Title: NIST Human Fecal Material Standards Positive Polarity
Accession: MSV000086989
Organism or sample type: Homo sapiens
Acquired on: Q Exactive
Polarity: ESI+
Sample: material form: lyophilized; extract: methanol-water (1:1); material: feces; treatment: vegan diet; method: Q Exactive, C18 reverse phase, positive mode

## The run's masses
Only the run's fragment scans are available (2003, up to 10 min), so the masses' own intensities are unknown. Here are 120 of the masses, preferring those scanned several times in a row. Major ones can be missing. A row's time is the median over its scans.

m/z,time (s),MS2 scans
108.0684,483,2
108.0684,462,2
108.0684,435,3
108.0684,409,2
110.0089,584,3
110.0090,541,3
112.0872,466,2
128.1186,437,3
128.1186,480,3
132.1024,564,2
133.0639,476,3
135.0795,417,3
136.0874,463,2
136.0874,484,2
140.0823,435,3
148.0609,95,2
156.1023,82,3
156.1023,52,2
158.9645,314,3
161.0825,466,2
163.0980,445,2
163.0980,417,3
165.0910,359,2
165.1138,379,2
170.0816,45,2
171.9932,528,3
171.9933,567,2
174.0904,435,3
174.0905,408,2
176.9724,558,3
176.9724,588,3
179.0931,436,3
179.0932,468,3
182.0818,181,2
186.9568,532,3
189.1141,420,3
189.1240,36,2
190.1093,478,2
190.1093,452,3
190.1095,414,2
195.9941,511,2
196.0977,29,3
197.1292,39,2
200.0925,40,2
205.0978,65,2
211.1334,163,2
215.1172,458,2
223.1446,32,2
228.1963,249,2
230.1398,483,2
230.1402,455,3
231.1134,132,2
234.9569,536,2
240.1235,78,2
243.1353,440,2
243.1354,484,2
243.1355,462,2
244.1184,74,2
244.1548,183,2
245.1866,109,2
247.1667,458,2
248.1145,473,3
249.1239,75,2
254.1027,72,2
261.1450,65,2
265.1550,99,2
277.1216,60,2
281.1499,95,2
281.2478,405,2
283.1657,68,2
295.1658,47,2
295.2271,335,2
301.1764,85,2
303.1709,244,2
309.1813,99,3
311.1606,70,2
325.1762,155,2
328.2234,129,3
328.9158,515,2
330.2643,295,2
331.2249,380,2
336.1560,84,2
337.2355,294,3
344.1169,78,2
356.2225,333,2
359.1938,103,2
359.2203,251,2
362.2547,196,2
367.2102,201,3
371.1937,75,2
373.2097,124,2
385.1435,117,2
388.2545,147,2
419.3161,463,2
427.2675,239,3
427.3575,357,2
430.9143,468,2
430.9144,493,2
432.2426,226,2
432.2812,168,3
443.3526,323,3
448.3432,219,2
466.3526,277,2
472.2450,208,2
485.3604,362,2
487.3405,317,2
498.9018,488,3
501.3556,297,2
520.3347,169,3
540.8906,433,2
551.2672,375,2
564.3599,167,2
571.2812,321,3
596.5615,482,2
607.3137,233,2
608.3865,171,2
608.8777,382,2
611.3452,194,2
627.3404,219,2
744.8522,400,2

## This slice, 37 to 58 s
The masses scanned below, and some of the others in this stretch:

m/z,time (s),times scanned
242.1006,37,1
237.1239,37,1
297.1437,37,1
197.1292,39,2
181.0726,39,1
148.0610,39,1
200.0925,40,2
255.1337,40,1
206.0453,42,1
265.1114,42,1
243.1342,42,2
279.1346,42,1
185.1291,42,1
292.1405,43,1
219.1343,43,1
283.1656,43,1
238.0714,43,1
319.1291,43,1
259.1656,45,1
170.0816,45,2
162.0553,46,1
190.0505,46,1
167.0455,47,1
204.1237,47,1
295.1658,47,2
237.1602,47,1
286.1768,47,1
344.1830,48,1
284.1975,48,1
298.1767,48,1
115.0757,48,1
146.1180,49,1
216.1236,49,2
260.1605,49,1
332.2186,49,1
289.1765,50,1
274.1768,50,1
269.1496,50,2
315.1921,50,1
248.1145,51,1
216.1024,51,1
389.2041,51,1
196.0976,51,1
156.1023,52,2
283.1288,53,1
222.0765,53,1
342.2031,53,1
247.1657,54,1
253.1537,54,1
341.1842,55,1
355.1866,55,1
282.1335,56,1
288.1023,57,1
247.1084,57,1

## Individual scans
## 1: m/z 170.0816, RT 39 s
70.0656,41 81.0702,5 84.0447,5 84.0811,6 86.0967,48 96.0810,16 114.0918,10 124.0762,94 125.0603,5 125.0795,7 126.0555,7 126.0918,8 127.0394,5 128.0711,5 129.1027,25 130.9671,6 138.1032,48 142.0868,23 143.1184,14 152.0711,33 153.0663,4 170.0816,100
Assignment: Fragment formulas: 152.0711 C8H10NO2+, 124.0762 C7H10NO+, 86.0967 C5H12N+, 70.0656 C4H8N+. Composition C8H12NO3+; not identified further.

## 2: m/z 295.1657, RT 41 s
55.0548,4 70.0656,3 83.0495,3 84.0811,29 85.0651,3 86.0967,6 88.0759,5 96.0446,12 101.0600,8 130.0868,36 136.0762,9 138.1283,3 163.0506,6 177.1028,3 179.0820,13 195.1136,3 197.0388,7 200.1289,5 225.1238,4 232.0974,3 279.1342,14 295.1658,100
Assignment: Composition C15H23N2O4+; not identified further.

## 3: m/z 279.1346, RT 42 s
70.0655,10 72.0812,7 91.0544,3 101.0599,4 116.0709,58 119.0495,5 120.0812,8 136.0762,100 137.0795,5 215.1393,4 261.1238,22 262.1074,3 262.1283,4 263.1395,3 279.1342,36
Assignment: Level 2: tyrosyl-proline | C14H18N2O4 | [M+H]+ | C1CCC(C(=O)O)N1C(=O)C(N)Cc1ccc(O)cc1

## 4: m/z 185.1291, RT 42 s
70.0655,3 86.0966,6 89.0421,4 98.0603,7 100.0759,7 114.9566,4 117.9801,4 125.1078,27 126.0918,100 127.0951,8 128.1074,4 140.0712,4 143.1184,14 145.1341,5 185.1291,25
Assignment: Composition C9H17N2O2+; not identified further.

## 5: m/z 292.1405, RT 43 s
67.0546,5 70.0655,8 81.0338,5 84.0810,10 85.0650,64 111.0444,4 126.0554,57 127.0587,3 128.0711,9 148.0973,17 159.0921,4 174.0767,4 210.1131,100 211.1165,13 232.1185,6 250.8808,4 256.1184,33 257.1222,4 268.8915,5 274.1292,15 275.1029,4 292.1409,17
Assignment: Ion C12H22NO7+, likely [M+H]+ of C12H21NO7; structure open.

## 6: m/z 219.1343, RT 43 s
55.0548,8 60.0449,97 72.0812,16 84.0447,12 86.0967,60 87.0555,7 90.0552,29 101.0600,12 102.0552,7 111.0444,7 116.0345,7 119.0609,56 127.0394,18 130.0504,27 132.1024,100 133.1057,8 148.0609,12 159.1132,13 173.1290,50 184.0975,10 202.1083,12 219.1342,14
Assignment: Assigned ions: 132.1024 C6H14NO2+, 86.0967 C5H12N+, 60.0449 C2H6NO+. Ion C9H19N2O4+, likely [M+H]+ of C9H18N2O4; structure open. Likely class: Carboxylic acids and derivatives.
Candidates for C9H18N2O4 [M+H]+, with the chance of each: Ser-Ile, CCC(C)C(NC(=O)C(N)CO)C(=O)O, p=0.05; Serylleucine, CC(C)CC(NC(=O)C(N)CO)C(=O)O, p=0.05; other, p=0.90

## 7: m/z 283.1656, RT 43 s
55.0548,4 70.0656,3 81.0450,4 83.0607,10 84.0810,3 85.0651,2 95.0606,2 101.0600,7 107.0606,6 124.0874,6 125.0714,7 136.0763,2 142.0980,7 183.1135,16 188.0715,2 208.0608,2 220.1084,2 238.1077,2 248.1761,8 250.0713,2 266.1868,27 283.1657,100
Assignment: Fragments with one fitting formula: 125.0714 C6H9N2O+, 124.0874 C6H10N3+, 107.0606 C6H7N2+, 101.0600 C5H9O2+, 83.0607 C4H7N2+. No confident formula. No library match.

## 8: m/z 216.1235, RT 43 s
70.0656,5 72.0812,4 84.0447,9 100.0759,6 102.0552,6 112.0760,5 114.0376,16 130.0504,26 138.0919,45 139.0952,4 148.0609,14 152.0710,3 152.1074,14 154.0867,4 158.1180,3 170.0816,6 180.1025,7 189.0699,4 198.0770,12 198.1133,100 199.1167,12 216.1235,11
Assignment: Ion C10H18NO4+, likely [M+H]+ of C10H17NO4; structure open.
Candidates for C10H17NO4 [M+H]+, with the chance of each: 2-(cyclopentylamino)pentanedioic acid, O=C(O)CCC(NC1CCCC1)C(=O)O, p=0.20; other, p=0.80

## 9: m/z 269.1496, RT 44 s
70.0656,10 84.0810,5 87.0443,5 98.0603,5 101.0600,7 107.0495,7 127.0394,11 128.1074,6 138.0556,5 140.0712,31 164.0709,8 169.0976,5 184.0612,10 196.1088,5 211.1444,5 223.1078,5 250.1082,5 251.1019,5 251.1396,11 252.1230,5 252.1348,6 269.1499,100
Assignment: Precursor loses NH3 to 252.1230, H2O to 251.1396, C2H6O to 223.1078. Ion formula probably C13H21N2O4+. This scan alone may not settle the call.

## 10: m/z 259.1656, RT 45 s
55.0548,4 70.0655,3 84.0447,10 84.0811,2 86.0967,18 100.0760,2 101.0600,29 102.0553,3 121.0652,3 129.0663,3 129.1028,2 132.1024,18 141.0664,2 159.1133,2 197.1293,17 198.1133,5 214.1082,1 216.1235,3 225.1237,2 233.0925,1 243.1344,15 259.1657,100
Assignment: Composition C12H23N2O4+; not identified further.

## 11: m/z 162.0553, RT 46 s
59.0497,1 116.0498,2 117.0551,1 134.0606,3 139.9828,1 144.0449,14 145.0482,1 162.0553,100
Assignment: Composition C9H8NO2+; not identified further.

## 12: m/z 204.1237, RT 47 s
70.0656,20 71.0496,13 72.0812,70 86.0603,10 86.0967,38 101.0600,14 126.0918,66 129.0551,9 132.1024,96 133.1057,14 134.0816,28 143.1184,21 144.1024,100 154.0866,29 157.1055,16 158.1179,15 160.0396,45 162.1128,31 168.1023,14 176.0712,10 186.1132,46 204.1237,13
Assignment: Fragments: 144.1024 C7H14NO2+, 132.1024 C6H14NO2+. Composition C9H18NO4+; not identified further.

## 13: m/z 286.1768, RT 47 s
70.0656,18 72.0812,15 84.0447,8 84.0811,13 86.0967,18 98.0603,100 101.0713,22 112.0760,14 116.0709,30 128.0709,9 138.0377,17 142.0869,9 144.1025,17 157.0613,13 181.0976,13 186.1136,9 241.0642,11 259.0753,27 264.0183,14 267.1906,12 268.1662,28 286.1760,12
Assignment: Composition C13H24N3O4+; not identified further.

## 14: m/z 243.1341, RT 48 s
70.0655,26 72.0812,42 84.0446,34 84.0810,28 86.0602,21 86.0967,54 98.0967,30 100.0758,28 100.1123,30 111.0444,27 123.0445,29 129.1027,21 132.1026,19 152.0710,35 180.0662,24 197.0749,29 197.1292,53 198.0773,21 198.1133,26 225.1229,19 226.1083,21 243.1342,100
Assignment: Assigned ions: 197.1292 C10H17N2O2+, 152.0710 C8H10NO2+, 100.1123 C6H14N+, 86.0967 C5H12N+, 84.0446 C4H6NO+, 72.0812 C4H10N+. Composition C11H19N2O4+; not identified further.

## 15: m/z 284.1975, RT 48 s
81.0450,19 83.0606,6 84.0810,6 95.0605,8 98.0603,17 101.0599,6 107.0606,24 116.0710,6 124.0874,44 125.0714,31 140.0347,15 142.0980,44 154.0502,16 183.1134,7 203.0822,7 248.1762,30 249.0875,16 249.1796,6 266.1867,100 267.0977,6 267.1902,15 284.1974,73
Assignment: Ion C14H26N3O3+, likely [M+H]+ of C14H25N3O3; structure open.
Candidates for C14H25N3O3 [M+H]+, with the chance of each: CCCCCC(O)CC(=O)NC(CO)Cc1cnc[nH]1 (in silico), p=0.06; O=C(CCCCCCCO)NC(CO)Cc1cnc[nH]1 (in silico), p=0.03; CCC(O)CCCCC(=O)NC(CO)Cc1cnc[nH]1 (in silico), p=0.03; other, p=0.88

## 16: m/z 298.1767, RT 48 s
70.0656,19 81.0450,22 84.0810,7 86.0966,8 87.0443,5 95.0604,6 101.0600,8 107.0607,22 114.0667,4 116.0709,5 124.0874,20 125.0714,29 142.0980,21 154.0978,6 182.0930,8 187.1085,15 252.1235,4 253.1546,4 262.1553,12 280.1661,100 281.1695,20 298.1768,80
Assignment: Ion C14H24N3O4+, likely [M+H]+ of C14H23N3O4; structure open.
Candidates for C14H23N3O4 [M+H]+, with the chance of each: O=C(O)CCCCCCC(=O)NC(CO)Cc1cnc[nH]1 (in silico), p=0.20; other, p=0.80

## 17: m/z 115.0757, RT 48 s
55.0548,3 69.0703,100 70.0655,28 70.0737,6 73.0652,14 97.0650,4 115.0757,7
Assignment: C6H10O2, seen as [M+H]+. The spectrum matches Gamma-Caprolactone, CCC1CCC(=O)O1 (MSI level 2).

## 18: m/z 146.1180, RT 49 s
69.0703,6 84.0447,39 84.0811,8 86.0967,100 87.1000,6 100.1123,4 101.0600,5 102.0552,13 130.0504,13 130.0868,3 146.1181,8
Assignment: Composition C7H16NO2+; not identified further.

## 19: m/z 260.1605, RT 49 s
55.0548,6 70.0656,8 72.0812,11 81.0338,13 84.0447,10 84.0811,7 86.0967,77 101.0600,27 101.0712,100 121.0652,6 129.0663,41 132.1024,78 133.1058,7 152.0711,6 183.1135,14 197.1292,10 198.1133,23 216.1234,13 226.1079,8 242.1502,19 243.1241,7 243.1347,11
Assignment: Assigned ions: 198.1133 C10H16NO3+, 132.1024 C6H14NO2+, 129.0663 C5H9N2O2+, 101.0712 C4H9N2O+, 101.0600 C5H9O2+, 86.0967 C5H12N+. Ion C11H22N3O4+, likely [M+H]+ of C11H21N3O4; structure open.

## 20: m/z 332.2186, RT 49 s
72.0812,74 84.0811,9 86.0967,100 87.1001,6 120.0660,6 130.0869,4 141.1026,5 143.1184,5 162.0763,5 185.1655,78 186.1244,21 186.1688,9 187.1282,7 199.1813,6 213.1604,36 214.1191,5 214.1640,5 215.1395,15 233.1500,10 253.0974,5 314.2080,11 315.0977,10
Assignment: Assigned product ions: 215.1395 C10H19N2O3+, 213.1604 C11H21N2O2+, 186.1244 C8H16N3O2+, 185.1655 C10H21N2O+, 86.0967 C5H12N+, 72.0812 C4H10N+. Ion C15H30N3O5+, likely [M+H]+ of C15H29N3O5; structure open.
Candidates for C15H29N3O5 [M+H]+, with the chance of each: Leu-Val-Thr, CC(C)CC(N)C(=O)NC(C(=O)NC(C(=O)O)C(C)O)C(C)C, p=0.09; Ile-Val-Thr, CCC(C)C(N)C(=O)NC(C(=O)NC(C(=O)O)C(C)O)C(C)C, p=0.03; other, p=0.88

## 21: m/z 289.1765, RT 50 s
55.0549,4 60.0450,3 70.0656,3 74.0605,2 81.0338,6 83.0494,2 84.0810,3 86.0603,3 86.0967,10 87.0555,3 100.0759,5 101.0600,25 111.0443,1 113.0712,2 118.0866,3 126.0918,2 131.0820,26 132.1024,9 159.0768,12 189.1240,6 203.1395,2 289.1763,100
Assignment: Peaks explained: 159.0768 C6H11N2O3+, 132.1024 C6H14NO2+, 131.0820 C5H11N2O2+, 101.0600 C5H9O2+, 86.0967 C5H12N+, 81.0338 C5H5O+. Composition C13H25N2O5+; not identified further.

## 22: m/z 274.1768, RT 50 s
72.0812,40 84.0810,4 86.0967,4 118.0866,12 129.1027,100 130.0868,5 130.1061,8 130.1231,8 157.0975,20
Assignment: Ion C12H24N3O4+, likely [M+H]+ of C12H23N3O4; structure open.
Candidates for C12H23N3O4 [M+H]+, with the chance of each: Gly-Val-Val, CC(C)C(NC(=O)C(NC(=O)CN)C(C)C)C(=O)O, p=0.45; Val-Gly-Val, CC(C)C(N)C(=O)NCC(=O)NC(C(=O)O)C(C)C, p=0.05; other, p=0.50

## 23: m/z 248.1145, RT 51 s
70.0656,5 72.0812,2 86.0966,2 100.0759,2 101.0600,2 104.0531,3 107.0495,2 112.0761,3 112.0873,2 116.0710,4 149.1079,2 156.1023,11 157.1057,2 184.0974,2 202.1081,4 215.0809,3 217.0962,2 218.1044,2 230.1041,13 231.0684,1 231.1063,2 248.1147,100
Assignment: Ion formula probably C11H14N5O2+.

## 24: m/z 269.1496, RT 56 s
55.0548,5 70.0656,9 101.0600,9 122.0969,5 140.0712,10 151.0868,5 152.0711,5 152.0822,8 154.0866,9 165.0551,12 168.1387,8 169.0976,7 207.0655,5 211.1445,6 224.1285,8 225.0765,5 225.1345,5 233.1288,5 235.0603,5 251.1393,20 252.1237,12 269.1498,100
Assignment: Ion formula probably C13H21N2O4+.
Candidates for C13H20N2O4 [M+H]+, with the chance of each: Cc1ncc(CO)c(CNC(C(=O)O)C(C)C)c1O, p=0.38; other, p=0.62

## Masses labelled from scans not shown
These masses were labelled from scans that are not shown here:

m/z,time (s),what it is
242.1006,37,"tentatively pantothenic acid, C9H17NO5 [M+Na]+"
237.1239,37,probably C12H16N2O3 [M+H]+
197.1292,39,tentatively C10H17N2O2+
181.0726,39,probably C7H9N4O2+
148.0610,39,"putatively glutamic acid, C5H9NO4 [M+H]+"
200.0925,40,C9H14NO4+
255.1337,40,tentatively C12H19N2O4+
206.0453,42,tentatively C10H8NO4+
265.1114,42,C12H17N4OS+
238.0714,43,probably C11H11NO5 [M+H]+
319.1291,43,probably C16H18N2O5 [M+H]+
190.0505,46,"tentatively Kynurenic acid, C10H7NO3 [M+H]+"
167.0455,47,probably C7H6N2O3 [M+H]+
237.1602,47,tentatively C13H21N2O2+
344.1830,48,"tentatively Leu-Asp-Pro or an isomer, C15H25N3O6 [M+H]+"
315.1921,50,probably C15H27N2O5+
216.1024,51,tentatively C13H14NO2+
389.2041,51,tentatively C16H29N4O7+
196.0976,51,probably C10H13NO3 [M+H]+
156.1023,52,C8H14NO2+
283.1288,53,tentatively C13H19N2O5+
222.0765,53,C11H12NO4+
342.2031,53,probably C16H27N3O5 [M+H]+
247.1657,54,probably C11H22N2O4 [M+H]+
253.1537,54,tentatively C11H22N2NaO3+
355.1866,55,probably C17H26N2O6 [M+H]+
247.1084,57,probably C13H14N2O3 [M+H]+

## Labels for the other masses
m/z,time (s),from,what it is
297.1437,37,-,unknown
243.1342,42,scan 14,C11H19N2O4+
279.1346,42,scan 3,"putatively tyrosyl-proline, C14H18N2O4 [M+H]+"
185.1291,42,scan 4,C9H17N2O2+
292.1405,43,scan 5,probably C12H21NO7 [M+H]+
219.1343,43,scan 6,probably C9H18N2O4 [M+H]+
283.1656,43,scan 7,unknown
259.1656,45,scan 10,C12H23N2O4+
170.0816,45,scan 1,C8H12NO3+
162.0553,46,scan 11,C9H8NO2+
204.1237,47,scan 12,C9H18NO4+
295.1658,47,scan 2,C15H23N2O4+
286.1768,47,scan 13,C13H24N3O4+
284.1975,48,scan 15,probably C14H25N3O3 [M+H]+
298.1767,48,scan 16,probably C14H23N3O4 [M+H]+
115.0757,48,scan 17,"putatively Gamma-Caprolactone, C6H10O2 [M+H]+"
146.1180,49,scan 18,C7H16NO2+
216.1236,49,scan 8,probably C10H17NO4 [M+H]+
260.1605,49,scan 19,probably C11H21N3O4 [M+H]+
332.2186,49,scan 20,probably C15H29N3O5 [M+H]+
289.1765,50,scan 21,C13H25N2O5+
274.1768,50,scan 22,probably C12H23N3O4 [M+H]+
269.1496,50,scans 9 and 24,tentatively C13H21N2O4+
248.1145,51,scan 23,tentatively C11H14N5O2+
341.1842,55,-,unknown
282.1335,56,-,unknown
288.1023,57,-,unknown